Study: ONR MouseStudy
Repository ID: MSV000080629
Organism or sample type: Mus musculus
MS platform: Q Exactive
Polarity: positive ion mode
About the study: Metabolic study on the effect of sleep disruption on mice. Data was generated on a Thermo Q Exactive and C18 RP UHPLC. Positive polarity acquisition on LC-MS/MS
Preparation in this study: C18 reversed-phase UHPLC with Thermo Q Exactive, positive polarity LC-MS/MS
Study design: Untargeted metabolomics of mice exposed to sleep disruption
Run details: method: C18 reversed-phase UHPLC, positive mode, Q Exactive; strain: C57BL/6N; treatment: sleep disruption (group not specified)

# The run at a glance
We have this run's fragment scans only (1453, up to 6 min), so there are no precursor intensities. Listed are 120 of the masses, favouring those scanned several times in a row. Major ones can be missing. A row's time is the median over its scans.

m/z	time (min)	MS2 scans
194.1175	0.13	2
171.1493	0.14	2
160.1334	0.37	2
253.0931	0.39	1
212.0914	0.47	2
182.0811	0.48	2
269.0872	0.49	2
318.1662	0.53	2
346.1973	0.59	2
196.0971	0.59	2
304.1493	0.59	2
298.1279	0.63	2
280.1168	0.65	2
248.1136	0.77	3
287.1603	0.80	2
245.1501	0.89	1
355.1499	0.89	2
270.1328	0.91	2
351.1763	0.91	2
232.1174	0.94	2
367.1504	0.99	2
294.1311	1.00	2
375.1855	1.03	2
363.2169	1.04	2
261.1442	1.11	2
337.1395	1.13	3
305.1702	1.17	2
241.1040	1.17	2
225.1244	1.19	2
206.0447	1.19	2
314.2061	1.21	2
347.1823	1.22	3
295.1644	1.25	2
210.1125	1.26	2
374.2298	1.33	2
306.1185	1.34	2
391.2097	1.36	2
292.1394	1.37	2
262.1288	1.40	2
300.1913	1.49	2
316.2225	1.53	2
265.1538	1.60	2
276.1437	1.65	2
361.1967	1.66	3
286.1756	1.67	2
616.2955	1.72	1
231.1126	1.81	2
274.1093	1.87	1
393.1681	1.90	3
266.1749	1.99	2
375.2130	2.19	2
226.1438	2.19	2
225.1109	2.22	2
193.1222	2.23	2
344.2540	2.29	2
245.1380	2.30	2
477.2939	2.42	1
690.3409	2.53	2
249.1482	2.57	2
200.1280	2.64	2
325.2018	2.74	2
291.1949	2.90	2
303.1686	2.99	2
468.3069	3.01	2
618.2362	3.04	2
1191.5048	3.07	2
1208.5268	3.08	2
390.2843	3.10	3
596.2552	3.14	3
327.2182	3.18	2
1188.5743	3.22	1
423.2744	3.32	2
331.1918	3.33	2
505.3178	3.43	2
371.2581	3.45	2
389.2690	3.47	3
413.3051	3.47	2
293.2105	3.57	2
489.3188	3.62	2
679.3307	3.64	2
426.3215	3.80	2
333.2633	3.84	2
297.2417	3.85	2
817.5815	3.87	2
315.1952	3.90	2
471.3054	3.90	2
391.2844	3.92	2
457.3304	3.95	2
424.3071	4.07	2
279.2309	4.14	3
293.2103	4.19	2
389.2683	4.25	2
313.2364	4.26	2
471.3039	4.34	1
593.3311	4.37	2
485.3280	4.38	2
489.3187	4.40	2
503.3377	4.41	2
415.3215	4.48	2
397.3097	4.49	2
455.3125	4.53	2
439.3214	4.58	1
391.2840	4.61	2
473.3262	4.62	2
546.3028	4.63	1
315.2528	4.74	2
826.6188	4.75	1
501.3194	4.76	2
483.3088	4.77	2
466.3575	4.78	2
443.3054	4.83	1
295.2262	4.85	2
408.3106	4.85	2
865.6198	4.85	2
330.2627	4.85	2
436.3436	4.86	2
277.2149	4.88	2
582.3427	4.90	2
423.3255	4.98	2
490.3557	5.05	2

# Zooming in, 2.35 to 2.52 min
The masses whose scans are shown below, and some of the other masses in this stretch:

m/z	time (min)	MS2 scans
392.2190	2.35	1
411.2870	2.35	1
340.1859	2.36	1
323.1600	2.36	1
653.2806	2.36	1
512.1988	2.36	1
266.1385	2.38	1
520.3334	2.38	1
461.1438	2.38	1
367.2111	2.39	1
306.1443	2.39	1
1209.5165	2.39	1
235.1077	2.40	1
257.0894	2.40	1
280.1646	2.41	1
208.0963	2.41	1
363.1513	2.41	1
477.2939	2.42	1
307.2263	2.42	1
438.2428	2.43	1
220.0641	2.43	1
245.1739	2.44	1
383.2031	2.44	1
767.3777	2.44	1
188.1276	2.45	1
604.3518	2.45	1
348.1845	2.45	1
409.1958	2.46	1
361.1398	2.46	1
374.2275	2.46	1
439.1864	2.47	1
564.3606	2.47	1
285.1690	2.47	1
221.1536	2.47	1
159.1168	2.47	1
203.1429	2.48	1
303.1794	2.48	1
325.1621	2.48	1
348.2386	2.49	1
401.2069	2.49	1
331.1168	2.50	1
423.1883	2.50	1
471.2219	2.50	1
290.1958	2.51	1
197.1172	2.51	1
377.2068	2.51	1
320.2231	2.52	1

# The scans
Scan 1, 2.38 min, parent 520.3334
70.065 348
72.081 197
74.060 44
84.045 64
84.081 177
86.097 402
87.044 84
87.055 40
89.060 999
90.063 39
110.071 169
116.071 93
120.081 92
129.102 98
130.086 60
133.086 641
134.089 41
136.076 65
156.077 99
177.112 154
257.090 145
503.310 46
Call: Ion formula probably C22H50NO12+. Likely class: Organooxygen compounds.
Fragment ions: 503.310 C22H47O12+ (loss of NH3) | 257.090 C11H15NO6+• | 177.112 C8H17O4+ | 89.060 C4H9O2+ | 87.044 C4H7O2+

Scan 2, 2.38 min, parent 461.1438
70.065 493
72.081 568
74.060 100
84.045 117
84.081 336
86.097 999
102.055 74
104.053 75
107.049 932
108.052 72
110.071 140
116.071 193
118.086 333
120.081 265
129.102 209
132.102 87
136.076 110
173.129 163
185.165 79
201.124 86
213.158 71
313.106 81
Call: Small ions: 120.081 C8H10N+, 118.086 C5H12NO2+, 116.071 C5H10NO2+, 102.055 C4H8NO2+, 86.097 C5H12N+, 84.081 C5H10N+, 84.045 C4H6NO+, 74.060 C3H8NO+, 72.081 C4H10N+, 70.065 C4H8N+. Often a marker: 120.081 (phenylalanine immonium), 86.097 (leucine or isoleucine immonium), 84.081 (lysine or pipecolate immonium); isomers are possible.

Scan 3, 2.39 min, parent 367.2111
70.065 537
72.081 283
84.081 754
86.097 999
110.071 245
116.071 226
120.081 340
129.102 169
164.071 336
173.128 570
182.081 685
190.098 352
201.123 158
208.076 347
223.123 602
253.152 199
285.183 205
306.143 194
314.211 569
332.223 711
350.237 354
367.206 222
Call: Small ions: 120.081 C8H10N+, 116.071 C5H10NO2+, 86.097 C5H12N+, 84.081 C5H10N+, 72.081 C4H10N+, 70.065 C4H8N+. Often a marker: 120.081 (phenylalanine immonium), 86.097 (leucine or isoleucine immonium), 84.081 (lysine or pipecolate immonium); isomers are possible.

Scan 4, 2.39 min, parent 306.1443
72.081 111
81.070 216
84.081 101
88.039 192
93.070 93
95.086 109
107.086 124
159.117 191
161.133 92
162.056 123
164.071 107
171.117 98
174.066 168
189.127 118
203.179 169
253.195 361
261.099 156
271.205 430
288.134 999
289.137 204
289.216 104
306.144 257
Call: Precursor loses H2O to 288.134. Small ions: 171.117 C13H15+, 159.117 C12H15+, 107.086 C8H11+, 95.086 C7H11+, 93.070 C7H9+, 88.039 C3H6NO2+, 84.081 C5H10N+, 81.070 C6H9+, 72.081 C4H10N+.

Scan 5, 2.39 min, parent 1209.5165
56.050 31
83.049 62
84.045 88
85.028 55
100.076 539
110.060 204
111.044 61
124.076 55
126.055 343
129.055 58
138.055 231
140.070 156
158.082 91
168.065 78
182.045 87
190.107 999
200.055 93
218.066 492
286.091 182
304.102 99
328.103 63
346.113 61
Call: Small ions: 85.028 C4H5O2+, 84.045 C4H6NO+.

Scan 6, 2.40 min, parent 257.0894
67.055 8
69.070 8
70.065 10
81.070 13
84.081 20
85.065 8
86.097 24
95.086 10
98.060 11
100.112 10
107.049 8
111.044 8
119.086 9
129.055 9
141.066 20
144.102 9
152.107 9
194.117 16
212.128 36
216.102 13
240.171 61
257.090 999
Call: Composition C12H14N2NaO3+; not identified further. This ion alone may not settle the call.
Fragment ions: 257.090 C12H14N2NaO3+ precursor | 152.107 C9H14NO+ (loss of C3NNaO2) | 141.066 C6H9N2O2+ (loss of C6H5NaO) | 129.055 C6H9O3+ (loss of C6H5N2Na) | 119.086 C9H11+ (loss of C3H3N2NaO3) | 111.044 C6H7O2+ (loss of C6H7N2NaO) | 107.049 C7H7O+ (loss of C5H7N2NaO2) | 98.060 C5H8NO+ (loss of C7H6NNaO2) | 95.086 C7H11+ (loss of C5H3N2NaO3) | 85.065 C5H9O+ (loss of C7H5N2NaO2) | 84.081 C5H10N+ (loss of C7H4NNaO3) | 81.070 C6H9+ (loss of C6H5N2NaO3) | 70.065 C4H8N+ (loss of C8H6NNaO3) | 69.070 C5H9+ (loss of C7H5N2NaO3) | 67.055 C5H7+ (loss of C7H7N2NaO3)

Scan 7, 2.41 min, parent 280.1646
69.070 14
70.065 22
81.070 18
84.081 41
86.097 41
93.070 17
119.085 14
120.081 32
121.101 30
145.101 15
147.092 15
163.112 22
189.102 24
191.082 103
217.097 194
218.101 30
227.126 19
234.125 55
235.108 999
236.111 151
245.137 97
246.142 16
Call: Ion formula probably C14H22N3O3+.
Fragment ions: 235.108 C12H15N2O3+ (loss of C2H7N) | 234.125 C12H16N3O2+ (loss of C2H6O) | 217.097 C12H13N2O2+ | 191.082 C10H11N2O2+ (loss of C4H11NO) | 86.097 C5H12N+ (loss of C9H10N2O3) | 84.081 C5H10N+ (loss of C9H12N2O3)

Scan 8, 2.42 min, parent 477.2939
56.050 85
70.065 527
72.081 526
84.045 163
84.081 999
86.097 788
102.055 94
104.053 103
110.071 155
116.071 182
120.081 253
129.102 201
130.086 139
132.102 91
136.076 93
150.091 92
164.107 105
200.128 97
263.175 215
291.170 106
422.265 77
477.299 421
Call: Small ions: 120.081 C8H10N+, 116.071 C5H10NO2+, 102.055 C4H8NO2+, 86.097 C5H12N+, 84.081 C5H10N+, 84.045 C4H6NO+, 72.081 C4H10N+, 70.065 C4H8N+, 56.050 C3H6N+. Often a marker: 120.081 (phenylalanine immonium), 86.097 (leucine or isoleucine immonium), 84.081 (lysine or pipecolate immonium); isomers are possible. Tentative formulas, best first: C26H41N2O6+, score 0.14.

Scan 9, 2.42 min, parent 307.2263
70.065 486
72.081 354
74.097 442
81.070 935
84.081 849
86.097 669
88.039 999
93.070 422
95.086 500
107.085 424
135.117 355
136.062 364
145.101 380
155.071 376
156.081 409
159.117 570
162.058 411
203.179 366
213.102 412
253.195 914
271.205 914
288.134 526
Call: Precursor loses 2 H2O to 271.205, 3 H2O to 253.195. Small ions: 159.117 C12H15+, 145.101 C11H13+, 135.117 C10H15+, 107.085 C8H11+, 95.086 C7H11+, 93.070 C7H9+, 88.039 C3H6NO2+, 86.097 C5H12N+, 84.081 C5H10N+, 81.070 C6H9+, 74.097 C4H12N+, 72.081 C4H10N+, 70.065 C4H8N+. Often a marker: 86.097 (leucine or isoleucine immonium), 84.081 (lysine or pipecolate immonium), 70.065 (proline immonium); isomers are possible.

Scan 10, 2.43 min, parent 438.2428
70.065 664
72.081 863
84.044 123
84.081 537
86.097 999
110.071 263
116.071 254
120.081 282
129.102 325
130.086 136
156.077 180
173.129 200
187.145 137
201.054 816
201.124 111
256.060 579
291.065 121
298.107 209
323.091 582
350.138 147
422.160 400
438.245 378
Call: Small ions: 120.081 C8H10N+, 116.071 C5H10NO2+, 86.097 C5H12N+, 84.081 C5H10N+, 84.044 C4H6NO+, 72.081 C4H10N+, 70.065 C4H8N+. Often a marker: 120.081 (phenylalanine immonium), 86.097 (leucine or isoleucine immonium), 84.081 (lysine or pipecolate immonium); isomers are possible.

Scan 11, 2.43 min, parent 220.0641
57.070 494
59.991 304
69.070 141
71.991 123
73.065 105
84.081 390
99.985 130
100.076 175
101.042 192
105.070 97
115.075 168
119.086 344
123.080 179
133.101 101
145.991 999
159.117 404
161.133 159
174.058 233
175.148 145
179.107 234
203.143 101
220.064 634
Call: Ion C8H14NO4S+, likely [M+H]+ of C8H13NO4S; structure open.
Fragment ions: 220.064 C8H14NO4S+ precursor | 174.058 C7H12NO2S+ (loss of CH2O2) | 145.991 C4H4NO3S+ (loss of C4H10O) | 123.080 C8H11O+ (loss of H3NO3S) | 115.075 C6H11O2+ (loss of C2H3NO2S) | 105.070 C8H9+ | 101.042 C5H9S+ (loss of C3H5NO4) | 100.076 C5H10NO+ (loss of C3H4O3S) | 99.985 C3H2NOS+ (loss of C5H12O3) | 84.081 C5H10N+ (loss of C3H4O4S) | 73.065 C4H9O+ (loss of C4H5NO3S) | 71.991 C2H2NS+ (loss of C6H12O4) | 69.070 C5H9+ (loss of C3H5NO4S) | 59.991 CH2NS+ (loss of C7H12O4) | 57.070 C4H9+ (loss of C4H5NO4S)

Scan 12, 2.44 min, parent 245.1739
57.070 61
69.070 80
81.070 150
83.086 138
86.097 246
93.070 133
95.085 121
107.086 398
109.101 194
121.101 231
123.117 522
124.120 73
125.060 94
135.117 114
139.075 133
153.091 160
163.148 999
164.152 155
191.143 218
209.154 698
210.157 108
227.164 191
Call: Precursor loses H2O to 227.164, 2 H2O to 209.154, 3 H2O to 191.143. Small ions: 123.117 C9H15+, 109.101 C8H13+, 95.085 C7H11+, 86.097 C5H12N+, 83.086 C6H11+, 81.070 C6H9+, 69.070 C5H9+, 57.070 C4H9+. Often a marker: 86.097 (leucine or isoleucine immonium); isomers are possible.

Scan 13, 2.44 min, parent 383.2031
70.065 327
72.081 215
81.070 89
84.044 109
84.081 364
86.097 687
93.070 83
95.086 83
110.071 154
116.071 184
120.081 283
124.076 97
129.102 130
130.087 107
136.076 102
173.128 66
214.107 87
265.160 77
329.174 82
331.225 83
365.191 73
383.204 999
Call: Precursor loses H2O to 365.191, 3 H2O to 329.174. Small ions: 120.081 C8H10N+, 116.071 C5H10NO2+, 95.086 C7H11+, 93.070 C7H9+, 86.097 C5H12N+, 84.081 C5H10N+, 84.044 C4H6NO+, 81.070 C6H9+, 72.081 C4H10N+, 70.065 C4H8N+. Often a marker: 120.081 (phenylalanine immonium), 86.097 (leucine or isoleucine immonium), 84.081 (lysine or pipecolate immonium); isomers are possible.

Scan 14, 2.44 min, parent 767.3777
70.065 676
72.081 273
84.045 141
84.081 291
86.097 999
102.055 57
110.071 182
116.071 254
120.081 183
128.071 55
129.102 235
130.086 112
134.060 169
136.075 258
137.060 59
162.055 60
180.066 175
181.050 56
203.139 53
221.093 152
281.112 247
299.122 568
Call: Small ions: 120.081 C8H10N+, 116.071 C5H10NO2+, 102.055 C4H8NO2+, 86.097 C5H12N+, 84.081 C5H10N+, 84.045 C4H6NO+, 72.081 C4H10N+, 70.065 C4H8N+. Often a marker: 120.081 (phenylalanine immonium), 86.097 (leucine or isoleucine immonium), 84.081 (lysine or pipecolate immonium); isomers are possible.

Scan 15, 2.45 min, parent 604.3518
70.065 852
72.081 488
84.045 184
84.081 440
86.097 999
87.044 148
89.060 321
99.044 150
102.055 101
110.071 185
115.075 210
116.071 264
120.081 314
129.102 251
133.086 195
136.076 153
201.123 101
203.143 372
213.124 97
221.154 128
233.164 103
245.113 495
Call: Ion formula probably C26H54NO14+. A better scan would help confirm this.
Fragment ions: 221.154 C14H21O2+ | 203.143 C14H19O+ | 115.075 C6H11O2+ | 99.044 C5H7O2+ | 89.060 C4H9O2+ | 87.044 C4H7O2+

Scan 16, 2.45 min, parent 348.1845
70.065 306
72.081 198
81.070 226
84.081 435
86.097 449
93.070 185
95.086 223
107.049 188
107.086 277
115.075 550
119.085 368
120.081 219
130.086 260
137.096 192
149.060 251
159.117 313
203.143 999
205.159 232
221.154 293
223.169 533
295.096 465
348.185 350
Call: Ion formula probably C16H30NO5S+. A better scan would help confirm this.
Fragment ions: 348.185 C16H30NO5S+ precursor | 223.169 C14H23O2+ (loss of C2H7NO3S) | 221.154 C14H21O2+ | 205.159 C14H21O+ | 203.143 C14H19O+ | 159.117 C12H15+ | 149.060 C9H9O2+ | 137.096 C9H13O+ | 130.086 C6H12NO2+ | 120.081 C8H10N+ | 119.085 C9H11+ | 115.075 C6H11O2+ | 107.086 C8H11+ | 107.049 C7H7O+ | 95.086 C7H11+ | 93.070 C7H9+ | 86.097 C5H12N+ | 84.081 C5H10N+ | 81.070 C6H9+ | 72.081 C4H10N+ | 70.065 C4H8N+

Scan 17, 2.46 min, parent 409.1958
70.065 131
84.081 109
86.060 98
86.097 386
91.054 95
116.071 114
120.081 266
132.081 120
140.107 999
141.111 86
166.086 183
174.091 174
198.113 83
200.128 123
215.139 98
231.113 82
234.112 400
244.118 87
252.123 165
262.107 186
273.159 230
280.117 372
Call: Ion formula probably C20H29N2O7+.
Fragment ions: 280.117 C14H18NO5+ (loss of C6H11NO2) | 273.159 C16H21N2O2+ (loss of C4H8O5) | 262.107 C14H16NO4+ (loss of C6H13NO3) | 252.123 C13H18NO4+ (loss of C7H11NO3) | 244.118 C11H18NO5+ (loss of C9H11NO2) | 234.112 C13H16NO3+ (loss of C7H13NO4) | 231.113 C13H15N2O2+ (loss of C7H14O5) | 215.139 C10H19N2O3+ (loss of C10H10O4) | 200.128 C10H18NO3+ | 198.113 C10H16NO3+ | 174.091 C11H12NO+ | 166.086 C9H12NO2+ | 140.107 C8H14NO+ | 132.081 C9H10N+ | 120.081 C8H10N+ | 116.071 C5H10NO2+ | 91.054 C7H7+ | 86.097 C5H12N+ | 86.060 C4H8NO+ | 84.081 C5H10N+ | 70.065 C4H8N+

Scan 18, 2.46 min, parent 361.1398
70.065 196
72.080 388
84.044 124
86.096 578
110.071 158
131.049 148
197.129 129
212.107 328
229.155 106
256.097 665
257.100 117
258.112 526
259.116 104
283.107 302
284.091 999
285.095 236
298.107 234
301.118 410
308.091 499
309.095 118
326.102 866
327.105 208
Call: Precursor loses H2O + NH3 to 326.102, C2H4O2 to 301.118. Small ions: 86.096 C5H12N+, 72.080 C4H10N+, 70.065 C4H8N+. Often a marker: 86.096 (leucine or isoleucine immonium), 70.065 (proline immonium); isomers are possible. Tentative formulas, best first: C18H21N2O6+, score 0.18.

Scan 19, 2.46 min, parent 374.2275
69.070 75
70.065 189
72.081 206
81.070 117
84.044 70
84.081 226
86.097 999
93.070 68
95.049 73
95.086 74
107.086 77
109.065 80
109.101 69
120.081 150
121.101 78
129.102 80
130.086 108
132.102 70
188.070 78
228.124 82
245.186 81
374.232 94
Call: Ion C17H32N3O6+, likely [M+H]+ of C17H31N3O6; structure open. A better scan would help confirm this.
Fragment ions: 374.232 C17H32N3O6+ precursor | 245.186 C12H25N2O3+ (loss of C5H7NO3) | 228.124 C11H18NO4+ (loss of C6H14N2O2) | 188.070 C11H10NO2+ | 132.102 C6H14NO2+ | 130.086 C6H12NO2+ | 129.102 C6H13N2O+ | 120.081 C8H10N+ | 109.101 C8H13+ | 109.065 C7H9O+ | 107.086 C8H11+ | 95.086 C7H11+ | 95.049 C6H7O+ | 93.070 C7H9+ | 86.097 C5H12N+ | 84.081 C5H10N+ | 84.044 C4H6NO+ | 81.070 C6H9+ | 72.081 C4H10N+ | 70.065 C4H8N+ | 69.070 C5H9+

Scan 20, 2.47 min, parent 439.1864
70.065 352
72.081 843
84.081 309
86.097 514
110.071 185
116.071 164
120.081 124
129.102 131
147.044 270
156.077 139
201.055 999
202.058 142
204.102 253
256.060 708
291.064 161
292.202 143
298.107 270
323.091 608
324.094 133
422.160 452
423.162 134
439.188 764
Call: Ion C24H27N2O6+, likely [M+H]+ of C24H26N2O6; structure open.
Fragment ions: 439.188 C24H27N2O6+ precursor | 422.160 C24H24NO6+ (loss of NH3) | 323.091 C19H15O5+ (loss of C5H12N2O) | 298.107 C17H16NO4+ (loss of C7H11NO2) | 291.064 C18H11O4+ (loss of C6H16N2O2) | 256.060 C14H10NO4+ (loss of C10H17NO2) | 204.102 C12H14NO2+ | 201.055 C12H9O3+ | 147.044 C9H7O2+ | 129.102 C6H13N2O+ | 120.081 C8H10N+ | 116.071 C5H10NO2+ | 86.097 C5H12N+ | 84.081 C5H10N+ | 72.081 C4H10N+ | 70.065 C4H8N+

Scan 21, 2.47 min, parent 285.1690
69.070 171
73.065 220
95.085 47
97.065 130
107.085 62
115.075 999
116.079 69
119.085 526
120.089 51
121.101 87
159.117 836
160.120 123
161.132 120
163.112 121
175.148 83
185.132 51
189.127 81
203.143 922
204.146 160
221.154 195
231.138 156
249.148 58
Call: Ion C15H25O5+, likely [M+H]+ of C15H24O5; structure open.
Fragment ions: 249.148 C15H21O3+ (loss of 2 H2O) | 231.138 C15H19O2+ (loss of 3 H2O) | 221.154 C14H21O2+ (loss of CH2O2 + H2O) | 203.143 C14H19O+ | 189.127 C13H17O+ | 185.132 C14H17+ | 175.148 C13H19+ (loss of C2H6O5) | 163.112 C11H15O+ (loss of C4H10O4) | 161.132 C12H17+ (loss of C3H8O5) | 159.117 C12H15+ | 119.085 C9H11+ (loss of C6H14O5) | 115.075 C6H11O2+ (loss of C9H14O3) | 107.085 C8H11+ (loss of C7H14O5) | 97.065 C6H9O+ (loss of C9H16O4) | 95.085 C7H11+ (loss of C8H14O5) | 73.065 C4H9O+ | 69.070 C5H9+

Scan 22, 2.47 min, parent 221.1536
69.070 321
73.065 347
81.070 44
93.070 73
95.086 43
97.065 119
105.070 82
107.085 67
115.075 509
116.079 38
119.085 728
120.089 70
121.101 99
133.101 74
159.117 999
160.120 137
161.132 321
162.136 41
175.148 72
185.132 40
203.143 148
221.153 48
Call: Ion C14H21O2+, likely [M+H]+ of C14H20O2; structure open.
Fragment ions: 221.153 C14H21O2+ precursor | 203.143 C14H19O+ (loss of H2O) | 185.132 C14H17+ (loss of 2 H2O) | 175.148 C13H19+ (loss of CH2O2) | 161.132 C12H17+ (loss of C2H4O2) | 159.117 C12H15+ (loss of C2H6O2) | 119.085 C9H11+ (loss of C5H10O2) | 115.075 C6H11O2+ (loss of C8H10) | 107.085 C8H11+ (loss of C6H10O2) | 105.070 C8H9+ (loss of C6H12O2) | 97.065 C6H9O+ (loss of C8H12O) | 95.086 C7H11+ (loss of C7H10O2) | 93.070 C7H9+ (loss of C7H12O2) | 81.070 C6H9+ (loss of C8H12O2) | 73.065 C4H9O+ (loss of C10H12O) | 69.070 C5H9+ (loss of C9H12O2)

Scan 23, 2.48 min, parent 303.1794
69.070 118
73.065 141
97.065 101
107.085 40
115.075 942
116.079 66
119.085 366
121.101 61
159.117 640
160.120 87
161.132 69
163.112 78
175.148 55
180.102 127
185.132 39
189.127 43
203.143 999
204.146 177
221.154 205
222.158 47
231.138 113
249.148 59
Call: Ion C15H27O6+, likely [M+H]+ of C15H26O6; structure open.
Fragment ions: 249.148 C15H21O3+ (loss of 3 H2O) | 231.138 C15H19O2+ | 221.154 C14H21O2+ | 203.143 C14H19O+ | 189.127 C13H17O+ | 175.148 C13H19+ | 163.112 C11H15O+ | 161.132 C12H17+ | 159.117 C12H15+ | 119.085 C9H11+ | 115.075 C6H11O2+ (loss of C9H16O4) | 97.065 C6H9O+ | 73.065 C4H9O+ | 69.070 C5H9+

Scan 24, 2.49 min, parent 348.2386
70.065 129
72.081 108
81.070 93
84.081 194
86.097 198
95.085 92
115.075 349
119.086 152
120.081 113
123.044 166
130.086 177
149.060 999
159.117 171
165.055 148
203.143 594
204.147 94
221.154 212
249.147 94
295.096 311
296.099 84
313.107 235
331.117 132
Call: Small ions: 120.081 C8H10N+, 119.086 C9H11+, 95.085 C7H11+, 86.097 C5H12N+, 84.081 C5H10N+, 81.070 C6H9+, 72.081 C4H10N+, 70.065 C4H8N+. Often a marker: 86.097 (leucine or isoleucine immonium), 84.081 (lysine or pipecolate immonium); isomers are possible. Tentative formulas, best first: C17H34NO6+, score 0.38.

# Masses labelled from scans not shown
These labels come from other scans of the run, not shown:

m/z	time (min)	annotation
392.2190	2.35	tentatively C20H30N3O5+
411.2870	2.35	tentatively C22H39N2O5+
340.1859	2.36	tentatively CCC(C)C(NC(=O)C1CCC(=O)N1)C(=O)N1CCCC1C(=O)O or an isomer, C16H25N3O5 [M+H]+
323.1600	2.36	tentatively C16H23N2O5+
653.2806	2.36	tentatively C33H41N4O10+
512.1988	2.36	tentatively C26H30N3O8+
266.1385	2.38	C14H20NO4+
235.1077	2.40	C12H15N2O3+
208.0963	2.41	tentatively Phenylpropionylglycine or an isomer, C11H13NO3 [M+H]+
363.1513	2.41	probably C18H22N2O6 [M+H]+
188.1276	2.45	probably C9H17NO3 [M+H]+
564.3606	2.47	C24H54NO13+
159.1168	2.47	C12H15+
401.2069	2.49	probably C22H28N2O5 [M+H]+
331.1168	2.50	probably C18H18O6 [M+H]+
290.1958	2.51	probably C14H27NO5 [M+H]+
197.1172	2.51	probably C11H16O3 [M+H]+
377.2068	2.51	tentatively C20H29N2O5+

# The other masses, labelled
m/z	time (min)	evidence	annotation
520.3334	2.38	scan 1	tentatively C22H50NO12+
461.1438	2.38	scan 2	unknown
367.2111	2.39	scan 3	unknown
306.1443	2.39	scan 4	unknown
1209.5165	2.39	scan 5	unknown
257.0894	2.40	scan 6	probably C12H14N2NaO3+
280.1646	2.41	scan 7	tentatively C14H22N3O3+
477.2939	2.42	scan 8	unknown
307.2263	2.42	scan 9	unknown
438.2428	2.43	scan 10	unknown
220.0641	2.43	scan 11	probably C8H13NO4S [M+H]+
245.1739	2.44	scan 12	unknown
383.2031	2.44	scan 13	unknown
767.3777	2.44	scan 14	unknown
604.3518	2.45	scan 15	tentatively C26H54NO14+
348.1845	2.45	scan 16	tentatively C16H30NO5S+
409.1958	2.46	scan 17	tentatively C20H29N2O7+
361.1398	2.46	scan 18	unknown
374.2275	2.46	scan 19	probably C17H31N3O6 [M+H]+
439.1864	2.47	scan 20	probably C24H26N2O6 [M+H]+
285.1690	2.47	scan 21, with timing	probably [M+H-H2O]+ of the molecule that gives 303.1794 (C15H26O6)
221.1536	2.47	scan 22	probably C14H20O2 [M+H]+
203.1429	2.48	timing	probably [M+H-H2O]+ of the molecule that gives 221.1536 (C14H20O2)
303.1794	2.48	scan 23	probably C15H26O6 [M+H]+
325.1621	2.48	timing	probably [M+Na]+ of the molecule that gives 303.1794 (C15H26O6)
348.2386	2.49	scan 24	unknown
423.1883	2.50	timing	probably [M+Na]+ of the molecule that gives 401.2069 (C22H28N2O5)
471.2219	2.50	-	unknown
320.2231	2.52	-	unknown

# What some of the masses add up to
- At 2.47 min, 2 masses probably come from one molecule, C14H20O2: 221.1536 [M+H]+ and 203.1429 [M+H-H2O]+.
- At 2.48 min, 3 masses probably come from one molecule, C15H26O6: 303.1794 [M+H]+, 325.1621 [M+Na]+ and 285.1690 [M+H-H2O]+.
- At 2.49 min, 2 masses probably come from one molecule, C22H28N2O5: 401.2069 [M+H]+ and 423.1883 [M+Na]+.